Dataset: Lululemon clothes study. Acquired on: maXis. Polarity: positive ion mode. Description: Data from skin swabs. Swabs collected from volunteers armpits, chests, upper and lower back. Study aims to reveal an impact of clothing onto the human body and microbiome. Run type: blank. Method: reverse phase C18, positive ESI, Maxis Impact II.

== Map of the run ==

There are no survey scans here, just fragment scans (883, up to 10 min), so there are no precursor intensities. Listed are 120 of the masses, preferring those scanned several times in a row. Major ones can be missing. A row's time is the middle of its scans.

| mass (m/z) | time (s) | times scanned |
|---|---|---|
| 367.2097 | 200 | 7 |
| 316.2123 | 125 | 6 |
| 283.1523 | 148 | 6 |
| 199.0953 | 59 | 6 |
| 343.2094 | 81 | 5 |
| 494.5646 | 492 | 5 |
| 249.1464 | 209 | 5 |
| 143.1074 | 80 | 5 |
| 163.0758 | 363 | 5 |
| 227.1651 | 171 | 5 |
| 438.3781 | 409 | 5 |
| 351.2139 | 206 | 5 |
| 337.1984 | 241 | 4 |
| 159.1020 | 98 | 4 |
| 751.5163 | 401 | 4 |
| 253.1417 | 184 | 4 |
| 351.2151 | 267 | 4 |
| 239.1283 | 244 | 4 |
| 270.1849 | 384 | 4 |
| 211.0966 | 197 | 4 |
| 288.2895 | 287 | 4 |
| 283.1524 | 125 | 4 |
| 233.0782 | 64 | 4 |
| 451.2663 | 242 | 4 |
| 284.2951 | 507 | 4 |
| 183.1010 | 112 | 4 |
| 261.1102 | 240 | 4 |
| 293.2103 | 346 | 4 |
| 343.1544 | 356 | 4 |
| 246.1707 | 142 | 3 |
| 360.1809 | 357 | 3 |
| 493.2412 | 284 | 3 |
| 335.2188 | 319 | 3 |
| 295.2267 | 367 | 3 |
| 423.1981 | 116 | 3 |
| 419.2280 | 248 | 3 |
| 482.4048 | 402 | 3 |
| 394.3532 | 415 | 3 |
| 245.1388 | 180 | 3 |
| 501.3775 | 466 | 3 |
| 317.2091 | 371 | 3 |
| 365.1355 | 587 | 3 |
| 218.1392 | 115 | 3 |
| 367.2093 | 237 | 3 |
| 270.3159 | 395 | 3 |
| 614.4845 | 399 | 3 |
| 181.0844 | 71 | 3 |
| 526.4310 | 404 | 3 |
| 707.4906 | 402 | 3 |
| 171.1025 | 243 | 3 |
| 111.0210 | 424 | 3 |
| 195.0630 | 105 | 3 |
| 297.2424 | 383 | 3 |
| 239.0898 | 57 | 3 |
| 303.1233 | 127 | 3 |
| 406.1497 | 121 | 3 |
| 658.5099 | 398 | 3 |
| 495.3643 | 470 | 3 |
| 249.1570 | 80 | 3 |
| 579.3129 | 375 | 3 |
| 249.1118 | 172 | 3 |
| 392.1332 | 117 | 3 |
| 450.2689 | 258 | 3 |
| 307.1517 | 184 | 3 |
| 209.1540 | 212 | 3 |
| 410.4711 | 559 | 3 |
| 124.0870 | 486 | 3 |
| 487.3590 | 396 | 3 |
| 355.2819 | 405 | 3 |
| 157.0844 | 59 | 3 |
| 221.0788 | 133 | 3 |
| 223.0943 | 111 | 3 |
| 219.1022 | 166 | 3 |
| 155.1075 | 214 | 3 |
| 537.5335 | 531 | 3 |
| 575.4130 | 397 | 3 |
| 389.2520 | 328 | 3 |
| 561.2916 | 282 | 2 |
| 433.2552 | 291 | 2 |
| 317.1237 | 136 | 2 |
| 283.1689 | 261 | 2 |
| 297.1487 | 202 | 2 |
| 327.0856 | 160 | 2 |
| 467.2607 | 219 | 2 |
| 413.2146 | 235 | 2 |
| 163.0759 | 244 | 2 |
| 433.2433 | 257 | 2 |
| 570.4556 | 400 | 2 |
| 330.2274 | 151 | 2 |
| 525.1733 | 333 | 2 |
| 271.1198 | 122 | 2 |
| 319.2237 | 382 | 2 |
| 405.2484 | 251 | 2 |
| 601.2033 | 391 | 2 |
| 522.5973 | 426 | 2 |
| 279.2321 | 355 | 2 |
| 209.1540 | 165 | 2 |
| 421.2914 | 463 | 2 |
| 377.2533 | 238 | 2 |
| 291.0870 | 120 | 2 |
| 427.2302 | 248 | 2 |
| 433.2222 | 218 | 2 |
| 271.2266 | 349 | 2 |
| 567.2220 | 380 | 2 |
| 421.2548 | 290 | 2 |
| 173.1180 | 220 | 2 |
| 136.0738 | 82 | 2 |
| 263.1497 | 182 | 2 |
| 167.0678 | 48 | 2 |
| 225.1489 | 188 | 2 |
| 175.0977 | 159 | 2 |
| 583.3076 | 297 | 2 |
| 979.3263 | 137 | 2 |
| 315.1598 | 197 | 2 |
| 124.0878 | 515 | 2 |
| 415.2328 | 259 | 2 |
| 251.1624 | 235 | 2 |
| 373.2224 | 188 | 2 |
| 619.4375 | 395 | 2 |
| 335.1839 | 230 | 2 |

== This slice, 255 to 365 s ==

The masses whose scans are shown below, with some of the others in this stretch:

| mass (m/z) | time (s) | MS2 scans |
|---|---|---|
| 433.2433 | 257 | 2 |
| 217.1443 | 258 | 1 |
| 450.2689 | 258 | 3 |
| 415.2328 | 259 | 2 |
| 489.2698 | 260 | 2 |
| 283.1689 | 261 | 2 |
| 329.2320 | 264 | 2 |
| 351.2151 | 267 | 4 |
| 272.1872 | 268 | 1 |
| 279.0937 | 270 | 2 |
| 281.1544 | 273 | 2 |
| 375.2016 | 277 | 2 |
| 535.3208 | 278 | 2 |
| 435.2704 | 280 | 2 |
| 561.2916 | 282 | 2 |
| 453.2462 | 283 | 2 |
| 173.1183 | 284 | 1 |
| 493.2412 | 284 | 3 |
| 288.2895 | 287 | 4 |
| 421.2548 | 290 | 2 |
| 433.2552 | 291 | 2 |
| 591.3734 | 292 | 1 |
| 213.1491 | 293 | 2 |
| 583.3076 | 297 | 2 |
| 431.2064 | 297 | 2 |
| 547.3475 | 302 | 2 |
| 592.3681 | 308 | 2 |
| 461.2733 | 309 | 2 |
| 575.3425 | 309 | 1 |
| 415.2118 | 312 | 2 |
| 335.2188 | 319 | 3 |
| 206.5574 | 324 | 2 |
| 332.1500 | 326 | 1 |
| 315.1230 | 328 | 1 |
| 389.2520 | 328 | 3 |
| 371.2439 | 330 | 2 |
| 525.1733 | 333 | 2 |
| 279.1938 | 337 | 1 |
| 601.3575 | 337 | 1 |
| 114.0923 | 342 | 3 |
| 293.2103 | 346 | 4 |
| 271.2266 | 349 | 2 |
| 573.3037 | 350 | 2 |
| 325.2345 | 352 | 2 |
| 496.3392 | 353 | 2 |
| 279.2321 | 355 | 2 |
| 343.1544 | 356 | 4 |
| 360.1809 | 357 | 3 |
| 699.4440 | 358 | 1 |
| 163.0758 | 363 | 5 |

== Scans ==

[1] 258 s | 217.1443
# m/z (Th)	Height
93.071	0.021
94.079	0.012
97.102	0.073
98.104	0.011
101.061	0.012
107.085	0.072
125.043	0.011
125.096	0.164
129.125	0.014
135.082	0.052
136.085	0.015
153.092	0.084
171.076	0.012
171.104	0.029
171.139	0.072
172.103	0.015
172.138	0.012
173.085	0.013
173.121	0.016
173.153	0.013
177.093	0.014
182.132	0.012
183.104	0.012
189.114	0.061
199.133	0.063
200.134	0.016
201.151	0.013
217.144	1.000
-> C11H21O4+; most likely C11H20O4 as [M+H]+. No structure assigned.
Chance of each structure for C11H20O4 [M+H]+: azelaic acid monoethyl ester, CCOC(=O)CCCCCCCC(=O)O: 0.35; none of these: 0.65
Peak assignments: 217.144: C11H21O4+ precursor; 199.133: C11H19O3+ loss of H2O; 189.114: C9H17O4+ loss of C2H4; 173.153: C10H21O2+ loss of CO2; 171.139: C10H19O2+ loss of CH2O2; 171.104: C9H15O3+ loss of C2H6O; 153.092: C9H13O2+; 135.082: C9H11O+; 125.096: C8H13O+ loss of C3H8O3; 107.085: C8H11+; 101.061: C5H9O2+; 97.102: C7H13+; 93.071: C7H9+

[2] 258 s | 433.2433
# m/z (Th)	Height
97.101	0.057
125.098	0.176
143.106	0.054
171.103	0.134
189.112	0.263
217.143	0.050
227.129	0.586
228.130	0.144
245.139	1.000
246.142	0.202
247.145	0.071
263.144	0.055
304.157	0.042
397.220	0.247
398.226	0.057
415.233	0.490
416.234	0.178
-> Tentative composition C21H37O9+.
Peak assignments: 415.233: C21H35O8+ loss of H2O; 397.220: C21H33O7+ loss of 2 H2O; 245.139: C12H21O5+; 227.129: C12H19O4+; 217.143: C11H21O4+; 189.112: C9H17O4+; 171.103: C9H15O3+; 143.106: C8H15O2+; 125.098: C8H13O+; 97.101: C7H13+

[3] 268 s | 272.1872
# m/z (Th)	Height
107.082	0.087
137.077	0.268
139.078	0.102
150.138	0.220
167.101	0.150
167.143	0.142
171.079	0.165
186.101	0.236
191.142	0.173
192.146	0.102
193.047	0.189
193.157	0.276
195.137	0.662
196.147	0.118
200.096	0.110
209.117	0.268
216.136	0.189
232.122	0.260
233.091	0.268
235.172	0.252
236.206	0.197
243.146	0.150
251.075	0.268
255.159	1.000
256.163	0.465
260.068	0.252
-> Tentative composition C14H26NO4+. This scan alone may not settle the call.

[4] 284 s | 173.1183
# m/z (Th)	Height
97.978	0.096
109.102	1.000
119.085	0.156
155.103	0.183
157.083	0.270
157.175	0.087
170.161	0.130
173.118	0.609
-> C9H17O3+; most likely C9H16O3 as [M+H]+. No structure assigned. This scan alone may not settle the call.
Peak assignments: 173.118: C9H17O3+ precursor; 119.085: C9H11+ loss of 3 H2O; 109.102: C8H13+ loss of CH2O2 + H2O

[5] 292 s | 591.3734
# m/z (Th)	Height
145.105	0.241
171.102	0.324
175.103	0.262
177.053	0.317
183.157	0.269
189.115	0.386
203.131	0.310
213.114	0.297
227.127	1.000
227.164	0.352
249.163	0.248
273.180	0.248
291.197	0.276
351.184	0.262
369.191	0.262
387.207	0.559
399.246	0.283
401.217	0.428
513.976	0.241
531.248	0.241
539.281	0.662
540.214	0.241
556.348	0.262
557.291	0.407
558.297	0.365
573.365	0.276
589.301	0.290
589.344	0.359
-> Precursor loses H2O to 573.365.

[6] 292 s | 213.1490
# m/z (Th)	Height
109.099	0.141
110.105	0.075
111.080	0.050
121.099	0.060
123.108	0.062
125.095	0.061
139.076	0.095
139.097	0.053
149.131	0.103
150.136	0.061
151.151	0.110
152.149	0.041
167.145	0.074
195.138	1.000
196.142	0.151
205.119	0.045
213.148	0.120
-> C12H21O3+; most likely C12H20O3 as [M+H]+. No structure assigned.
Peak assignments: 213.148: C12H21O3+ precursor; 195.138: C12H19O2+ loss of H2O; 167.145: C11H19O+ loss of CH2O2; 149.131: C11H17+ loss of CH2O2 + H2O; 139.076: C8H11O2+ loss of C4H10O; 125.095: C8H13O+ loss of C4H8O2; 121.099: C9H13+ loss of C3H8O3; 111.080: C7H11O+

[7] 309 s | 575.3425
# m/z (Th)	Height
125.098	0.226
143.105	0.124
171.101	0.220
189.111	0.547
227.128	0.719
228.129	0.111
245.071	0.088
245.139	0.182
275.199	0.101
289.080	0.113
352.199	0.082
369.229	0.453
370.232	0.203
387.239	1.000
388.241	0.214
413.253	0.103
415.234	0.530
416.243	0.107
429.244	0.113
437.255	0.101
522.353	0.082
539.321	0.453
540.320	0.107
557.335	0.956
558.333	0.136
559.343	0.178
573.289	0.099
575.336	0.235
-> C29H51O11+; most likely C29H50O11 as [M+H]+. No structure assigned. Likely class: Glycerolipids.
Peak assignments: 575.336: C29H51O11+ precursor; 557.335: C29H49O10+ loss of H2O; 539.321: C29H47O9+ loss of 2 H2O; 429.244: C22H37O8+; 415.234: C21H35O8+; 413.253: C22H37O7+; 387.239: C20H35O7+; 369.229: C20H33O6+; 275.199: C18H27O2+; 245.139: C12H21O5+; 227.128: C12H19O4+; 189.111: C9H17O4+; 171.101: C9H15O3+; 143.105: C8H15O2+; 125.098: C8H13O+

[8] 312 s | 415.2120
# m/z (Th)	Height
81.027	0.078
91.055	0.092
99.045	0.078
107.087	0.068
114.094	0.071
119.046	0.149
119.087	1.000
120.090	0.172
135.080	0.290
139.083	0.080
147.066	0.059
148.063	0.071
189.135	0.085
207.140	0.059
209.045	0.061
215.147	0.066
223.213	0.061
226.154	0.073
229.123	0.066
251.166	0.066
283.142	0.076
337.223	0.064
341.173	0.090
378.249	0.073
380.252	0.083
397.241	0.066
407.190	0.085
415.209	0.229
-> Ion formula C24H31O6+; adduct and structure open.
Peak assignments: 415.209: C24H31O6+ precursor; 341.173: C21H25O4+ loss of C3H6O2; 251.166: C15H23O3+; 229.123: C15H17O2+; 209.045: C10H9O5+; 207.140: C13H19O2+; 147.066: C6H11O4+; 135.080: C9H11O+; 119.087: C9H11+; 107.087: C8H11+; 99.045: C5H7O2+; 91.055: C7H7+

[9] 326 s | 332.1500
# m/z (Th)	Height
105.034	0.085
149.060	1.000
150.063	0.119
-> [M+NH4]+ of C18H18O5: Diethylene glycol dibenzoate, O=C(OCCOCCOC(=O)c1ccccc1)c1ccccc1. Likely class: Benzene and substituted derivatives.
Chance of each structure for C18H18O5 [M+NH4]+: Diethylene glycol dibenzoate, O=C(OCCOCCOC(=O)c1ccccc1)c1ccccc1: 0.97; none of these: 0.03
Peak assignments: 149.060: C9H9O2+ (piece *CCOC(=O)c1ccccc1); 105.034: C7H5O+ benzoyl

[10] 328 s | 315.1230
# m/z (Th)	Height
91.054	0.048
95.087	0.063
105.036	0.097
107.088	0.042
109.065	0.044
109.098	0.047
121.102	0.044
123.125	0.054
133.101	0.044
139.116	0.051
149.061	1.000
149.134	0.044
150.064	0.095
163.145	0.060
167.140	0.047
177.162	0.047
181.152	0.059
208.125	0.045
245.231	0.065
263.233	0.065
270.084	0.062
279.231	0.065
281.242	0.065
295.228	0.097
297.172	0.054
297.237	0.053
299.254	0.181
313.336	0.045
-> Elutes with scan 9, and the two masses fit one molecule, C18H18O5, as [M+NH4]+ there and [M+H]+ here. [M+H]+ of C18H18O5, probably Diethylene glycol dibenzoate, O=C(OCCOCCOC(=O)c1ccccc1)c1ccccc1. This scan alone may not settle the call.
Chance of each structure for C18H18O5 [M+H]+: Diethylene glycol dibenzoate, O=C(OCCOCCOC(=O)c1ccccc1)c1ccccc1: 0.81; none of these: 0.19
Peak assignments: 149.061: C9H9O2+ (piece *CCOC(=O)c1ccccc1); 133.101: C10H13+; 121.102: C9H13+; 109.065: C7H9O+; 95.087: C7H11+; 91.054: C7H7+

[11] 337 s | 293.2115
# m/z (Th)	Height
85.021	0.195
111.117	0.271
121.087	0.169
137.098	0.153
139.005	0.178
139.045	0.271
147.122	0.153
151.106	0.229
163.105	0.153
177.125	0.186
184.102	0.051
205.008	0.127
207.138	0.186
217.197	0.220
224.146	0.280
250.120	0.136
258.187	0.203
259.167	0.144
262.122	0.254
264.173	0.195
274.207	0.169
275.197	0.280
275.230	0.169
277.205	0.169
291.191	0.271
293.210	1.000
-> Tentative composition C18H29O3+. This scan alone may not settle the call.

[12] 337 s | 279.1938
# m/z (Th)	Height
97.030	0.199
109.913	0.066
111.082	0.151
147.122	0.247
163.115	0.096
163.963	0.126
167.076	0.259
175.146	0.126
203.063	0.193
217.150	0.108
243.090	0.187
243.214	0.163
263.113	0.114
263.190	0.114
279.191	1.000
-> Ion formula C15H28NaO3+; adduct and structure open. This ion alone may not settle the call.

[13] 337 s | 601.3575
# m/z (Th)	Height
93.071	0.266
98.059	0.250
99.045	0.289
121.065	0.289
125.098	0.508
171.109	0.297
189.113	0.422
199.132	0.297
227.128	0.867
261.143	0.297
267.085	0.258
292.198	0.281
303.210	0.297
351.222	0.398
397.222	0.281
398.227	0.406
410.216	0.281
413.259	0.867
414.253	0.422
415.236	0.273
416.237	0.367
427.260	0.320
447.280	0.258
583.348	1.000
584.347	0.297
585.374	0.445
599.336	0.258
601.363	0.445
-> Precursor loses H2O to 583.348. Small ions: 93.071 C7H9+. Formula candidates: C30H50N4NaO7+, score 0.10.

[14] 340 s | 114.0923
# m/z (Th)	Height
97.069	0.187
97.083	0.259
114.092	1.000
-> Ion formula C6H12NO+; adduct and structure open. This scan alone may not settle the call.

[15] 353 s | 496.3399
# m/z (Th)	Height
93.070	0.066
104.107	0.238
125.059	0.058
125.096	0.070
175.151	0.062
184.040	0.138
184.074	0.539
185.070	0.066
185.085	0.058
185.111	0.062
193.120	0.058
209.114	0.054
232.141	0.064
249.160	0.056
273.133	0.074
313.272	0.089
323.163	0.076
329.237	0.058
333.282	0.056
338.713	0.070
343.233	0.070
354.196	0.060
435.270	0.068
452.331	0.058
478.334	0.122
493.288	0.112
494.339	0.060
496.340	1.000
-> Fragments are those of a lysophosphatidylcholine. Mass fits LPC 16:0, C24H50NO7P, as [M+H]+.
Peak assignments: 496.340: C24H51NO7P+ precursor; 478.334: C24H49NO6P+ loss of H2O; 333.282: C22H37O2+; 323.163: C14H28O6P+; 313.272: C19H37O3+; 249.160: C12H26O3P+; 193.120: C12H17O2+; 125.096: C8H13O+; 125.059: C7H9O2+; 104.107: C5H14NO+; 93.070: C7H9+

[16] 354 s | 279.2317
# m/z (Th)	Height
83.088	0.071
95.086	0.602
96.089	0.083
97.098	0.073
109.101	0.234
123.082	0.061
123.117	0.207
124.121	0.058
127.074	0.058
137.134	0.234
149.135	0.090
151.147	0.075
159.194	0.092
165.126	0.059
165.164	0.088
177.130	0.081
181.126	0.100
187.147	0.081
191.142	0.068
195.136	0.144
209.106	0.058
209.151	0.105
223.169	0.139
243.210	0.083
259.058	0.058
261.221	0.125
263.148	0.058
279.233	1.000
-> Ion formula C18H31O2+; adduct and structure open.
Peak assignments: 279.233: C18H31O2+ precursor; 261.221: C18H29O+ loss of H2O; 243.210: C18H27+ loss of 2 H2O; 223.169: C14H23O2+ loss of C4H8; 195.136: C12H19O2+ loss of C6H12; 191.142: C13H19O+ loss of C5H12O; 165.164: C12H21+; 165.126: C11H17O+; 151.147: C11H19+; 137.134: C10H17+; 127.074: C7H11O2+; 123.117: C9H15+; 123.082: C8H11O+; 109.101: C8H13+; 95.086: C7H11+

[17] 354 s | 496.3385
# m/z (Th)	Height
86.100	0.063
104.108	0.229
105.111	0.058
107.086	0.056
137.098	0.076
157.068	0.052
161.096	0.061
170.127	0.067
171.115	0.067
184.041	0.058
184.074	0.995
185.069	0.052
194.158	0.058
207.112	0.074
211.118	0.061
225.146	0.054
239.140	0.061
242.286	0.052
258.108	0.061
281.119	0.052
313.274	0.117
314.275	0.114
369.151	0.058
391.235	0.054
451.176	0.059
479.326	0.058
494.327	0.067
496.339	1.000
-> LPC 16:0, C24H50NO7P, [M+H]+; lysophosphatidylcholine by its class-specific fragments. The spectrum gives chain length, not branching or attachment site.
Peak assignments: 496.339: C24H51NO7P+ precursor; 313.274: C19H37O3+; 258.108: C8H21NO6P+; 242.286: C16H36N+; 239.140: C10H24O4P+; 171.115: C13H15+; 161.096: C11H13O+; 107.086: C8H11+; 104.108: C5H14NO+

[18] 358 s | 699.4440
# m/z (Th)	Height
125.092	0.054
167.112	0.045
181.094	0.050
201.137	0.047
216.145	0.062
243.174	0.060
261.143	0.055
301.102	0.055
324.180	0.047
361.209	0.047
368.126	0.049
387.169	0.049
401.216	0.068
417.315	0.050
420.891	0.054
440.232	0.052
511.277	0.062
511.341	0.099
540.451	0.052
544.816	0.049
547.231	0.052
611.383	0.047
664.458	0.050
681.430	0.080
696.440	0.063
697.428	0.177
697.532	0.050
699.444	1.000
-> Precursor loses H2O to 681.430. Formula candidates: C36H63N2O11+, score 0.42.

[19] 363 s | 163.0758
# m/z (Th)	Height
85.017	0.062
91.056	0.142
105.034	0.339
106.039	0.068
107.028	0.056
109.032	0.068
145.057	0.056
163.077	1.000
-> C10H11O2+; most likely C10H10O2 as [M+H]+. No structure assigned.
Peak assignments: 163.077: C10H11O2+ precursor; 105.034: C7H5O+ loss of C3H6O; 91.056: C7H7+ loss of C3H4O2

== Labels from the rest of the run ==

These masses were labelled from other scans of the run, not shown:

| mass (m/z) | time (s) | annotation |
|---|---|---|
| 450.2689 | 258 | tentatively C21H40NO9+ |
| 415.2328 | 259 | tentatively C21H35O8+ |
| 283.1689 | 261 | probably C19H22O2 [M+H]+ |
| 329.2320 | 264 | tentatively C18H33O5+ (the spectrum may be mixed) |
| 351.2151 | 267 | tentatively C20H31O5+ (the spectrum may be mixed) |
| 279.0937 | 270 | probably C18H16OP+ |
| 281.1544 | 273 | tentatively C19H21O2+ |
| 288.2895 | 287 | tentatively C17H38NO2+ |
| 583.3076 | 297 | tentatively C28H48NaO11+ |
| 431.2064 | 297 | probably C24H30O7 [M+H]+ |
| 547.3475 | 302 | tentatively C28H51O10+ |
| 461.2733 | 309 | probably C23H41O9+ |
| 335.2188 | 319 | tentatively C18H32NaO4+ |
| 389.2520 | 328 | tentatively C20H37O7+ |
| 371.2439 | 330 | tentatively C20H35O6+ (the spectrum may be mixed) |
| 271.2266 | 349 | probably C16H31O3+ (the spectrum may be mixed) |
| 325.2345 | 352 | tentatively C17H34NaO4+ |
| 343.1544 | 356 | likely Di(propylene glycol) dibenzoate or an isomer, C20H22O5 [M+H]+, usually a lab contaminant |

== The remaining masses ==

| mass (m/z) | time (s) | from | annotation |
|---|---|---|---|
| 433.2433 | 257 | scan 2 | tentatively C21H37O9+ |
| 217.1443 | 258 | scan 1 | probably C11H20O4 [M+H]+ |
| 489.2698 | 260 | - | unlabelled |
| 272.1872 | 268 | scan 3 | tentatively C14H26NO4+ |
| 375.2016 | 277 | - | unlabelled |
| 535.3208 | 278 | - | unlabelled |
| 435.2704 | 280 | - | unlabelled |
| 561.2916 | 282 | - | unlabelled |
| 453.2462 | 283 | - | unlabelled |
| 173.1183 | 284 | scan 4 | probably C9H16O3 [M+H]+ |
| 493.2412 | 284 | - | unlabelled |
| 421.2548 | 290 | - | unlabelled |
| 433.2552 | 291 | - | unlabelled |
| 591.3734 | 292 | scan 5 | unlabelled |
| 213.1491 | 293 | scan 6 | probably C12H20O3 [M+H]+ |
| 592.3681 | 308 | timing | probably [M+NH4]+ of the molecule that gives 575.3425 (C29H50O11) |
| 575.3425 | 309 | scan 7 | probably C29H50O11 [M+H]+ |
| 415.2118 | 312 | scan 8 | C24H31O6+ |
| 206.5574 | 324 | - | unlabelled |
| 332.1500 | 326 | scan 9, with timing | probably [M+NH4]+ of the molecule that gives 315.1230 (likely Diethylene glycol dibenzoate), usually a lab contaminant |
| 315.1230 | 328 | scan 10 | likely Diethylene glycol dibenzoate, C18H18O5 [M+H]+, usually a lab contaminant |
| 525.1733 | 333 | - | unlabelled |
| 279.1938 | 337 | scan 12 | probably C15H28NaO3+ |
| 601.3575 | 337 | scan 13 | unlabelled |
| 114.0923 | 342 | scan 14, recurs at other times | probably C6H12NO+ (perhaps background, or a peak's tail) |
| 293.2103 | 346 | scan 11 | tentatively C18H29O3+ |
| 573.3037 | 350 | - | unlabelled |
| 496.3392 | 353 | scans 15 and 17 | LPC 16:0, C24H50NO7P [M+H]+ |
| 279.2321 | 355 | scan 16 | C18H31O2+ |
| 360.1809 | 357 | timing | probably [M+NH4]+ of the molecule that gives 343.1544 (likely Di(propylene glycol) dibenzoate or an isomer), usually a lab contaminant |
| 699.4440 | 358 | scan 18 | unlabelled |
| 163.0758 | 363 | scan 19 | probably C10H10O2 [M+H]+ |

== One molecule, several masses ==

- At 309 s, 2 masses probably come from one molecule, C29H50O11: 575.3425 [M+H]+ and 592.3681 [M+NH4]+.
- At 328 s, 2 masses probably come from one molecule, likely Diethylene glycol dibenzoate (C18H18O5), usually a lab contaminant: 315.1230 [M+H]+ and 332.1500 [M+NH4]+.
- At 356 s, 2 masses probably come from one molecule, likely Di(propylene glycol) dibenzoate or an isomer (C20H22O5), usually a lab contaminant: 343.1544 [M+H]+ and 360.1809 [M+NH4]+.